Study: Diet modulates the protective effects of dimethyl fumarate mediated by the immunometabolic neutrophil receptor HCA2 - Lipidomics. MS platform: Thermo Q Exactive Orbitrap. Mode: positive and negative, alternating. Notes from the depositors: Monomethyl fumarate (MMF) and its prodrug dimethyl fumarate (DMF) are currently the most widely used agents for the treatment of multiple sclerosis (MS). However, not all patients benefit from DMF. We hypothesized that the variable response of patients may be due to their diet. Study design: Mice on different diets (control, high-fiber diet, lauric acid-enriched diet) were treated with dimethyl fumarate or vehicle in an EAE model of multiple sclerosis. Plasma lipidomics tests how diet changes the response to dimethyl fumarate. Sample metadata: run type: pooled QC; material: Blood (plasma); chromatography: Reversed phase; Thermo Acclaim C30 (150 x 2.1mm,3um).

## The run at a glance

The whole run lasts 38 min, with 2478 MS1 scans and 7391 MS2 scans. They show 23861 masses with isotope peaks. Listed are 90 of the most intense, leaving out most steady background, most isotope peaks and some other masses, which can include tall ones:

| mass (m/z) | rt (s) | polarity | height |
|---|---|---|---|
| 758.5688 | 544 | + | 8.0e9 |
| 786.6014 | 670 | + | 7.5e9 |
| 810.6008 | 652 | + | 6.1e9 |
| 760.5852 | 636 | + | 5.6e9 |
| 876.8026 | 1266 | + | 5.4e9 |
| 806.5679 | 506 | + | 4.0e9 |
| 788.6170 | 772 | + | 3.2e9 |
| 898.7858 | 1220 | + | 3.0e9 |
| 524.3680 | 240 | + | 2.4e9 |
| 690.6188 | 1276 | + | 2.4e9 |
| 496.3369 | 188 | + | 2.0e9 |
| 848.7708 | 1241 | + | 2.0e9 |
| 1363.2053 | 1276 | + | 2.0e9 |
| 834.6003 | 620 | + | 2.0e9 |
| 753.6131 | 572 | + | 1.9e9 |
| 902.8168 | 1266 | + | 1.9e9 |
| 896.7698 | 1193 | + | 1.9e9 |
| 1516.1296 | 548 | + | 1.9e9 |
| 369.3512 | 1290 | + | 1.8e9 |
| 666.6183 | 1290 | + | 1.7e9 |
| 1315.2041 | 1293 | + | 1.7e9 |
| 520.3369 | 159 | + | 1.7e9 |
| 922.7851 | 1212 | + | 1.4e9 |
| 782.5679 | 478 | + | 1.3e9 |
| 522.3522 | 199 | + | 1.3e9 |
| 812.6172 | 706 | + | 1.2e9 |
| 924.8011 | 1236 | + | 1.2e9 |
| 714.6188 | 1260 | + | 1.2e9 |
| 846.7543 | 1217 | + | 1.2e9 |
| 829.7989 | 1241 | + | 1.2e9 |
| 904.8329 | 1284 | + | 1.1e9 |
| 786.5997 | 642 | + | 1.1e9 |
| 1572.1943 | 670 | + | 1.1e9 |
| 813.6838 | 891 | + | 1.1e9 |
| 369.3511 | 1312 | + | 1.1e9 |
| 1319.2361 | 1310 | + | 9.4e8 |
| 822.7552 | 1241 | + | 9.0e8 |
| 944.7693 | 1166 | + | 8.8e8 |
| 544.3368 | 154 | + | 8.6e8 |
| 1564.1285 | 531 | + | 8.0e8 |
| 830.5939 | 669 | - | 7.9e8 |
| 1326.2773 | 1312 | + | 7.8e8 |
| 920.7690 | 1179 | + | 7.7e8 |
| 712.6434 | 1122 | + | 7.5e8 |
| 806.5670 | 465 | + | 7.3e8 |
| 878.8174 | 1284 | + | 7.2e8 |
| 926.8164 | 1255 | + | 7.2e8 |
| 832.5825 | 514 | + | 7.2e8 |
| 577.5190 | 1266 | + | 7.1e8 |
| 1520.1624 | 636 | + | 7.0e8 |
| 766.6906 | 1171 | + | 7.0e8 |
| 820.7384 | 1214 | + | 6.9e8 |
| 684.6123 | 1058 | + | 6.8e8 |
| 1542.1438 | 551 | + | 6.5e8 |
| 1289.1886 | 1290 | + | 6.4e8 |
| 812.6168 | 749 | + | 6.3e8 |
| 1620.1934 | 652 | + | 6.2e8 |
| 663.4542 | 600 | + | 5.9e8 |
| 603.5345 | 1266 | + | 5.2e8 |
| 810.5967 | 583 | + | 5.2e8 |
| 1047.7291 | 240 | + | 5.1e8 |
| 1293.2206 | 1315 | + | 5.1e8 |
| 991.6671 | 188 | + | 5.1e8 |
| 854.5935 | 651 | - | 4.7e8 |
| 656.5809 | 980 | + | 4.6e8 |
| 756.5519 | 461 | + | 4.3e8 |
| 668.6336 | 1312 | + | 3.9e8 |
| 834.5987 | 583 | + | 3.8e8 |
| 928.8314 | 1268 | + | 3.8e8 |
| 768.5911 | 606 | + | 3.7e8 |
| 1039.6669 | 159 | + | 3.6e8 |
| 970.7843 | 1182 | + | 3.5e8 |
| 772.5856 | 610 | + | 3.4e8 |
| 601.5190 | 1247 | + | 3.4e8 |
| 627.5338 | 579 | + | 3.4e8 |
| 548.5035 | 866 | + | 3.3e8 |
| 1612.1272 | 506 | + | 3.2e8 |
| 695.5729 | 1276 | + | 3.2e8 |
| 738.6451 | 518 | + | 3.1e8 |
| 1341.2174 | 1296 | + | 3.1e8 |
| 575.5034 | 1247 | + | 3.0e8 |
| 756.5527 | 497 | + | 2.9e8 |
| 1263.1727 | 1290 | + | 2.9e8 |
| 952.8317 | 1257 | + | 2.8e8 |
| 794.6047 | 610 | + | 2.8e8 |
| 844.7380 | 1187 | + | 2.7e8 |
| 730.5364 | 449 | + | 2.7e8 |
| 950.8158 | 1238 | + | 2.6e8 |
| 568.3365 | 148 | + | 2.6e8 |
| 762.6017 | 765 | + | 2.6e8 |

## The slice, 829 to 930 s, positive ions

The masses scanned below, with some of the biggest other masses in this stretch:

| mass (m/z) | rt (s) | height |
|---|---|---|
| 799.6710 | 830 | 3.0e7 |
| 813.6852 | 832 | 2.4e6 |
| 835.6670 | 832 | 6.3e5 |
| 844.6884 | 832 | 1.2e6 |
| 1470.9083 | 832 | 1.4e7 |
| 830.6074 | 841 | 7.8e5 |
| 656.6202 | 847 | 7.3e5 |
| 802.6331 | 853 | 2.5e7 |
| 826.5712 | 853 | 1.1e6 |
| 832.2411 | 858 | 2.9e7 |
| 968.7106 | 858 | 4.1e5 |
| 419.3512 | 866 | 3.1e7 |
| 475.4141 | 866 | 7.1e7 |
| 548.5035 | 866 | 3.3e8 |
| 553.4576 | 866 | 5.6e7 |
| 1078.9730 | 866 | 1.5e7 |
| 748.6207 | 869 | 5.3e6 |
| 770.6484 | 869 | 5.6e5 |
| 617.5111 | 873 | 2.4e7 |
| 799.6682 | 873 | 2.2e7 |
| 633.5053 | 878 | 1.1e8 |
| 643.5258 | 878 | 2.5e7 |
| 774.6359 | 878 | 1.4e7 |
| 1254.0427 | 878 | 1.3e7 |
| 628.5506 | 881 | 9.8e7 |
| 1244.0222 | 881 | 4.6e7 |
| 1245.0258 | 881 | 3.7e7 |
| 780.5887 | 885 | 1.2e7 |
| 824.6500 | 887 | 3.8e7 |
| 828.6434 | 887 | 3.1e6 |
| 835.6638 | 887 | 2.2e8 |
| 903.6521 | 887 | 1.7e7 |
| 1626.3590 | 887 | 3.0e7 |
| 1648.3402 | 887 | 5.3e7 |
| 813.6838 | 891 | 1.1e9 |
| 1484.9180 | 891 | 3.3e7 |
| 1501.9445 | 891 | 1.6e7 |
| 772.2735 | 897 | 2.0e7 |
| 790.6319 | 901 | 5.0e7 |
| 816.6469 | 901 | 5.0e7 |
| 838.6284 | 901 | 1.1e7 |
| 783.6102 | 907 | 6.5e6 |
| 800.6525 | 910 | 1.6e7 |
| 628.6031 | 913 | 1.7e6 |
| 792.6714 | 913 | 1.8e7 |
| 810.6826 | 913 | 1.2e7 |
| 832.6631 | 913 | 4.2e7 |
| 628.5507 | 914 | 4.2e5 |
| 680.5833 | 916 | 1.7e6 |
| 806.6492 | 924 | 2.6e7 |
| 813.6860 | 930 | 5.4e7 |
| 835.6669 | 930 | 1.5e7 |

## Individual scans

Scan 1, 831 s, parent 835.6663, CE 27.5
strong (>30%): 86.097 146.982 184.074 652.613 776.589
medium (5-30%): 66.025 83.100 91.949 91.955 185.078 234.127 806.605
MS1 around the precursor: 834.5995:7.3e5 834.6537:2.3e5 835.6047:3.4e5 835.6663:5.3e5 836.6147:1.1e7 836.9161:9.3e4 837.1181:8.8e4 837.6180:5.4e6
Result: The ion is C47H93N2NaO6P+. Class: Sphingolipids.
Annotated peaks:
m/z 86.097 C5H12N+
m/z 146.982 C2H5NaO4P+
m/z 776.589 C44H84NNaO6P+ (loss of C3H9N)

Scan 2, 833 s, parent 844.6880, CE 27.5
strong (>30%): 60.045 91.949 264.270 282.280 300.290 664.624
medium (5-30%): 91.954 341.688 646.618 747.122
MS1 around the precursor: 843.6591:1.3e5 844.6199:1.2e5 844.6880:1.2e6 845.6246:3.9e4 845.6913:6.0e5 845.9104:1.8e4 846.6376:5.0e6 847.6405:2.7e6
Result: Ion C48H94NO10+, likely [M+H]+ of C48H93NO10; structure open. Class: Sphingolipids.
Annotated peaks:
m/z 60.045 C2H6NO+
m/z 264.270 C18H34N+
m/z 282.280 C18H36NO+
m/z 300.290 C18H38NO2+
m/z 646.618 C42H80NO3+ (loss of C6H14O7)
m/z 664.624 C42H82NO4+ (loss of C6H12O6)

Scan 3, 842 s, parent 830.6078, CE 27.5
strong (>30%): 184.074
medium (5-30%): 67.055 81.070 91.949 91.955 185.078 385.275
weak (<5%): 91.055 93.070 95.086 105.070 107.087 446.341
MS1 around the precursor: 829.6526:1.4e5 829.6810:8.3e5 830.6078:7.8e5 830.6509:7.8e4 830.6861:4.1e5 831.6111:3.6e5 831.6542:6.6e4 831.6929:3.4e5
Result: The ion is C49H85NO7P+. Class: Glycerophospholipids.
Annotated peaks:
m/z 67.055 C5H7+
m/z 81.070 C6H9+
m/z 184.074 C5H15NO4P+

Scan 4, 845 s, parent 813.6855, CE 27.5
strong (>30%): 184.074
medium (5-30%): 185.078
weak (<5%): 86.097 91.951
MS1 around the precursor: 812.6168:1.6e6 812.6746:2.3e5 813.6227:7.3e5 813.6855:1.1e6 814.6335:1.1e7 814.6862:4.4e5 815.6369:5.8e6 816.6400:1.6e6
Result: sphingomyelin; SM 42:2;O2; C47H93N2O6P; [M+H]+. Only the total of carbons and double bonds is known.
Annotated peaks:
m/z 86.097 C5H12N+
m/z 184.074 C5H15NO4P+

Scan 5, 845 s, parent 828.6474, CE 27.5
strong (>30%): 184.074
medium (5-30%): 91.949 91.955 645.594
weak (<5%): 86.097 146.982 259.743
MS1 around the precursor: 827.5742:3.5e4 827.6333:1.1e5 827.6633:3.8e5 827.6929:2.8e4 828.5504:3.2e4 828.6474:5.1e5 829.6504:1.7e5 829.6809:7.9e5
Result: Best ion formula, uncertain: C47H91NO8P+.
Annotated peaks:
m/z 184.074 C5H15NO4P+

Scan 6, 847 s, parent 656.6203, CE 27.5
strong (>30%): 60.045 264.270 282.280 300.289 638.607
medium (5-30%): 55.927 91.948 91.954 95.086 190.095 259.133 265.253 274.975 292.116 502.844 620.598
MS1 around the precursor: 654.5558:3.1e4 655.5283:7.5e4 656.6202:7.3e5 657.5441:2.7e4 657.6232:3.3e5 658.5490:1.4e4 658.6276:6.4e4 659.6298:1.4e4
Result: The ion is C40H82NO5+. Class: Sphingolipids.
Annotated peaks:
m/z 60.045 C2H6NO+
m/z 95.086 C7H11+
m/z 264.270 C18H34N+
m/z 265.253 C18H33O+
m/z 282.280 C18H36NO+
m/z 300.289 C18H38NO2+
m/z 620.598 C40H78NO3+ (loss of 2 H2O)
m/z 638.607 C40H80NO4+ (loss of H2O)

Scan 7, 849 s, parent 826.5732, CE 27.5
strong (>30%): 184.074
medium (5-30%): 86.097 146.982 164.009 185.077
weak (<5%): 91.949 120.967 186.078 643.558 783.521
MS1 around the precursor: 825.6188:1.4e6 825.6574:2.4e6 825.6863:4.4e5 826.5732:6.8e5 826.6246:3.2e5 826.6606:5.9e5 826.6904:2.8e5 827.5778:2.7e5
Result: The ion is C47H82NNaO7P+. Class: Glycerophospholipids. Another ion of the same compound would help confirm this.
Annotated peaks:
m/z 86.097 C5H12N+
m/z 146.982 C2H5NaO4P+
m/z 164.009 C2H8NNaO4P+

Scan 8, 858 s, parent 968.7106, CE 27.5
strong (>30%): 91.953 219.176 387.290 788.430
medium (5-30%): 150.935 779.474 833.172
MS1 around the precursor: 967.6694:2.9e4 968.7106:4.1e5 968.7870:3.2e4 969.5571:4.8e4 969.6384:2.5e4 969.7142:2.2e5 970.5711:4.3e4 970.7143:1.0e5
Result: Best ion formula, uncertain: C58H99NO8P+. Much of the strong signal is not assigned to this ion.

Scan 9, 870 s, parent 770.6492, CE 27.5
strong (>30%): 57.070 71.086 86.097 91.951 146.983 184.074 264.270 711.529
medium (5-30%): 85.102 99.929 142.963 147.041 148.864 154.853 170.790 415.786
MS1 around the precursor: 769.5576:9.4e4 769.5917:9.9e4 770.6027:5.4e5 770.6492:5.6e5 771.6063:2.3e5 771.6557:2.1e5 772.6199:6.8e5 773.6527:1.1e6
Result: HexCer 18:1;O2/21:0, C45H87NO8, [M+H]+; hexosylceramide by its class-specific fragments.
Annotated peaks:
m/z 57.070 C4H9+
m/z 71.086 C5H11+
m/z 85.102 C6H13+
m/z 264.270 C18H34N+

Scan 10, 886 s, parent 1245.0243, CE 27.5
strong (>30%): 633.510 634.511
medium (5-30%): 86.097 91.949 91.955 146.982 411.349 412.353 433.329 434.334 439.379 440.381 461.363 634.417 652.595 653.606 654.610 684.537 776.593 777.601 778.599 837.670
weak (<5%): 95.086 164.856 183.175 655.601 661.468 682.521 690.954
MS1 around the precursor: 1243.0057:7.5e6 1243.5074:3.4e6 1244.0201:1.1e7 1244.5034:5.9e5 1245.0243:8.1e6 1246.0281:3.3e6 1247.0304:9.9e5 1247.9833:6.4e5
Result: The ion is C74H140NaO12+. What was isolated is the M+1 isotope of that ion.

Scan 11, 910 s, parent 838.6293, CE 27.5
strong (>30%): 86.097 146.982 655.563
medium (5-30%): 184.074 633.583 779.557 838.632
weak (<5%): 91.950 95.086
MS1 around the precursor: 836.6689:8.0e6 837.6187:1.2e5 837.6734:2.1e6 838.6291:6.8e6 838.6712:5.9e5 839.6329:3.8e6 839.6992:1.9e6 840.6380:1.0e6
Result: [M+Na]+ of PC 38:1, C46H90NO8P. Another ion of the same compound would help confirm this.
Annotated peaks:
m/z 86.097 C5H12N+
m/z 146.982 C2H5NaO4P+
m/z 779.557 C43H81NaO8P+ (loss of C3H9N)
m/z 838.632 C46H90NNaO8P+ precursor

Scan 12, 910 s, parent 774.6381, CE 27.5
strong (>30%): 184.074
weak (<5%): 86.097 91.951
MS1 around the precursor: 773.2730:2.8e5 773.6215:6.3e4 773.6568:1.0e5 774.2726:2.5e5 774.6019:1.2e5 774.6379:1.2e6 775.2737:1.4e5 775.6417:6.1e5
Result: Level 3: PC O-36:1 | C44H88NO7P | [M+H]+.
Annotated peaks:
m/z 184.074 C5H15NO4P+

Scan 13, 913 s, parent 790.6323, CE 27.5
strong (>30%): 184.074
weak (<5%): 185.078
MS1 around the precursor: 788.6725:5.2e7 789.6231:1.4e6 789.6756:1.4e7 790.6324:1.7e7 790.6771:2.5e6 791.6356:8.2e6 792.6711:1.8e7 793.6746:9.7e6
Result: Lipid: PC 36:0 (C44H88NO8P, [M+H]+).
Annotated peaks:
m/z 184.074 C5H15NO4P+

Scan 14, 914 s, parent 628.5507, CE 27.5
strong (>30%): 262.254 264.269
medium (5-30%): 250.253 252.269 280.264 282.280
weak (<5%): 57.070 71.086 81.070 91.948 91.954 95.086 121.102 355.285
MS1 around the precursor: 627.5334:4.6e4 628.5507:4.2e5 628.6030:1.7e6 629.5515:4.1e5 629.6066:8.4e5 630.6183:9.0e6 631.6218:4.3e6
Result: Formula: undetermined. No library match. The spectrum may be mixed.

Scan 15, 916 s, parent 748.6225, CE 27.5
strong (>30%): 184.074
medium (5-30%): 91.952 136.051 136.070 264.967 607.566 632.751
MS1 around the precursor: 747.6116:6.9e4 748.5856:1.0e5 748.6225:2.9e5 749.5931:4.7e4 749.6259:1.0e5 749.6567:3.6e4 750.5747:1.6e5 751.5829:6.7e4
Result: Lipid: PC O-34:0 (C42H86NO7P, [M+H]+). Sum composition; the individual chains are not resolved.
Annotated peaks:
m/z 184.074 C5H15NO4P+
m/z 607.566 C39H75O4+

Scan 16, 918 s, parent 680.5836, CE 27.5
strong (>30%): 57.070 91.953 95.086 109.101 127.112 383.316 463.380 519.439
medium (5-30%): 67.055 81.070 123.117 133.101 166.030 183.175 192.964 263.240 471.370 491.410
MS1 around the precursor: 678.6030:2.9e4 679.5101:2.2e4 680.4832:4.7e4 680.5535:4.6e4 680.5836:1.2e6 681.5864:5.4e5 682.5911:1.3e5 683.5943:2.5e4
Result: Lipid: TG 38:2 (C41H74O6, [M+NH4]+).
Annotated peaks:
m/z 57.070 C4H9+
m/z 67.055 C5H7+
m/z 81.070 C6H9+
m/z 95.086 C7H11+
m/z 109.101 C8H13+
m/z 123.117 C9H15+
m/z 127.112 C8H15O+
m/z 133.101 C10H13+
m/z 183.175 C12H23O+
m/z 263.240 C18H31O+
m/z 383.316 C23H43O4+
m/z 463.380 C29H51O4+
m/z 471.370 C27H51O6+
m/z 491.410 C31H55O4+ (loss of C10H23NO2)
m/z 519.439 C33H59O4+ (loss of C8H19NO2)

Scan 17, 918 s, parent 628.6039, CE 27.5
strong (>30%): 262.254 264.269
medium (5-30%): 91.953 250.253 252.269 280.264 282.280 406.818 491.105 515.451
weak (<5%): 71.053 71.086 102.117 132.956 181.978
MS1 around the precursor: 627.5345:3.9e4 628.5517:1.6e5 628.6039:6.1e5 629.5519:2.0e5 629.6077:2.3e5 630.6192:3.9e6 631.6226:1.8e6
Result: Level 3: Cer 42:3;O2 | C42H79NO3 | [M+H-H2O]+.
Annotated peaks:
m/z 250.253 C17H32N+
m/z 252.269 C17H34N+
m/z 262.254 C18H32N+
m/z 264.269 C18H34N+
m/z 280.264 C18H34NO+
m/z 282.280 C18H36NO+

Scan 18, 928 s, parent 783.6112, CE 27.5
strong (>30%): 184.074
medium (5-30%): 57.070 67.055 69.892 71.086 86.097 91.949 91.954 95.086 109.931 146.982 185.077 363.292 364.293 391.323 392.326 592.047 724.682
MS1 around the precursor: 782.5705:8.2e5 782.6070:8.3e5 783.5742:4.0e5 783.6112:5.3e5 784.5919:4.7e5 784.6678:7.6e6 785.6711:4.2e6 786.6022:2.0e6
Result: The ion is C45H85NO7P+. Class: Glycerophospholipids. What was isolated is the M+1 isotope of that ion.

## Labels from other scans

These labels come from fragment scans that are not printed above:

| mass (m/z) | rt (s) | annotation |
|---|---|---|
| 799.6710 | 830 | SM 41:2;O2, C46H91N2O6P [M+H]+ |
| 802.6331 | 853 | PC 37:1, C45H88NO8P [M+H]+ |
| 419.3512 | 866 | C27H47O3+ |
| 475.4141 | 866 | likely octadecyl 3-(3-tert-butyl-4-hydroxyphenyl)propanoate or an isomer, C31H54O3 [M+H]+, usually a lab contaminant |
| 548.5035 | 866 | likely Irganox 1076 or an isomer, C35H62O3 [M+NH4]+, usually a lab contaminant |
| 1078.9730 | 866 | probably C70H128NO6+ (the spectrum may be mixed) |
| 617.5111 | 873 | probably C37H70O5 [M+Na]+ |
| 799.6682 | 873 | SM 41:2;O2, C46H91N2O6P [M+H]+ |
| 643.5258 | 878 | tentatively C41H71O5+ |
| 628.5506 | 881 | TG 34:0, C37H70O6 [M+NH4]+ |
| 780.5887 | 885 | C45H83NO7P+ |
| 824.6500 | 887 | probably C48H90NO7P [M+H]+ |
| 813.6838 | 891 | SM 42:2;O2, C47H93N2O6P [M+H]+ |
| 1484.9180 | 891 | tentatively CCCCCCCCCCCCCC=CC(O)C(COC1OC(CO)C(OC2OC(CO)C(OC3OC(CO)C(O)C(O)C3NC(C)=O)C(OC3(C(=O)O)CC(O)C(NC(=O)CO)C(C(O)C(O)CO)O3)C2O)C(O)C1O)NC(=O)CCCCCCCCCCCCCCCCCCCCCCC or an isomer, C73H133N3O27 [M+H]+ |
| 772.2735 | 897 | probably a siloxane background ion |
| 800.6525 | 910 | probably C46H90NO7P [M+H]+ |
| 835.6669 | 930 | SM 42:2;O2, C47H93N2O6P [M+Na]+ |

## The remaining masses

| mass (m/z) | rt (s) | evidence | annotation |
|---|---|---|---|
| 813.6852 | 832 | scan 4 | SM 42:2;O2, C47H93N2O6P [M+H]+ |
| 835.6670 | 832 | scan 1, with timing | probably [M+Na]+ of the molecule that gives 813.6852 (SM 42:2;O2) |
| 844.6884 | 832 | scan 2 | probably C48H93NO10 [M+H]+ |
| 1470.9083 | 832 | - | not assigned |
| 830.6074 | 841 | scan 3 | C49H85NO7P+ |
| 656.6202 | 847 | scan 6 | C40H82NO5+ |
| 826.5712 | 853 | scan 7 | probably C47H82NNaO7P+ |
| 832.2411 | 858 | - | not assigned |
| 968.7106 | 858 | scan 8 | tentatively C58H99NO8P+ (the spectrum may be mixed) |
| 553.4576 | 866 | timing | probably [M+Na]+ of the molecule that gives 548.5035 (likely Irganox 1076 or an isomer), usually a lab contaminant |
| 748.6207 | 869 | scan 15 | PC O-34:0, C42H86NO7P [M+H]+ |
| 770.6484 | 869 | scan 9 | HexCer 18:1;O2/21:0, C45H87NO8 [M+H]+ |
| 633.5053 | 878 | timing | probably [M+Na]+ of the molecule that gives 628.5506 (TG 34:0) |
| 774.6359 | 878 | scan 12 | PC O-36:1, C44H88NO7P [M+H]+ |
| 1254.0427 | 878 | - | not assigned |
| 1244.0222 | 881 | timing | probably [2M+Na]+ of the molecule that gives 628.5506 (TG 34:0) |
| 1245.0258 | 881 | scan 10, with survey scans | probably an isotope peak of 1244.0222 |
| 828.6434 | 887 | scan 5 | tentatively C47H91NO8P+ |
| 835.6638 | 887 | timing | probably [M+Na]+ of the molecule that gives 813.6838 (SM 42:2;O2) |
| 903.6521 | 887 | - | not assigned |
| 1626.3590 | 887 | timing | probably [2M+H]+ of the molecule that gives 813.6838 (SM 42:2;O2) |
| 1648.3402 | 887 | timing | probably [2M+Na]+ of the molecule that gives 813.6838 (SM 42:2;O2) |
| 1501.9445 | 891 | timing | probably [M+NH4]+ of the molecule that gives 1484.9180 (C73H133N3O27) |
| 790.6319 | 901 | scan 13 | PC 36:0, C44H88NO8P [M+H]+ |
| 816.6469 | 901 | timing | probably [M+H]+ of the molecule that gives 838.6284 (likely PC 38:1) |
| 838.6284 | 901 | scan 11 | likely PC 38:1, C46H90NO8P [M+Na]+ |
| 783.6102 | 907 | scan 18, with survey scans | probably an isotope peak of 782.6068 |
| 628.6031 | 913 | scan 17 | Cer 42:3;O2, C42H79NO3 [M+H-H2O]+ |
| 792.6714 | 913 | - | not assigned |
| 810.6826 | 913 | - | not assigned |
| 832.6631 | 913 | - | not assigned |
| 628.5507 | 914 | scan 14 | not assigned |
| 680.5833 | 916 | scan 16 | TG 38:2, C41H74O6 [M+NH4]+ |
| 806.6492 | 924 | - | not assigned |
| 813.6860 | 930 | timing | probably [M+H]+ of the molecule that gives 835.6669 (SM 42:2;O2) |

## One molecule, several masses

- At 832 s, 2 masses probably come from one molecule, SM 42:2;O2 (C47H93N2O6P): 813.6852 [M+H]+ and 835.6670 [M+Na]+.
- At 866 s, 2 masses probably come from one molecule, likely Irganox 1076 or an isomer (C35H62O3), usually a lab contaminant: 548.5035 [M+NH4]+ and 553.4576 [M+Na]+.
- At 881 s, 3 masses probably come from one molecule, TG 34:0 (C37H70O6): 628.5506 [M+NH4]+, 633.5053 [M+Na]+ and 1244.0222 [2M+Na]+.
- At 891 s, 4 masses probably come from one molecule, SM 42:2;O2 (C47H93N2O6P): 813.6838 [M+H]+, 835.6638 [M+Na]+, 1626.3590 [2M+H]+ and 1648.3402 [2M+Na]+.
- At 891 s, 2 masses probably come from one molecule, tentatively CCCCCCCCCCCCCC=CC(O)C(COC1OC(CO)C(OC2OC(CO)C(OC3OC(CO)C(O)C(O)C3NC(C)=O)C(OC3(C(=O)O)CC(O)C(NC(=O)CO)C(C(O)C(O)CO)O3)C2O)C(O)C1O)NC(=O)CCCCCCCCCCCCCCCCCCCCCCC or an isomer (C73H133N3O27): 1484.9180 [M+H]+ and 1501.9445 [M+NH4]+.
- At 901 s, 2 masses probably come from one molecule, likely PC 38:1 (C46H90NO8P): 838.6284 [M+Na]+ and 816.6469 [M+H]+.
- At 930 s, 2 masses probably come from one molecule, SM 42:2;O2 (C47H93N2O6P): 835.6669 [M+Na]+ and 813.6860 [M+H]+.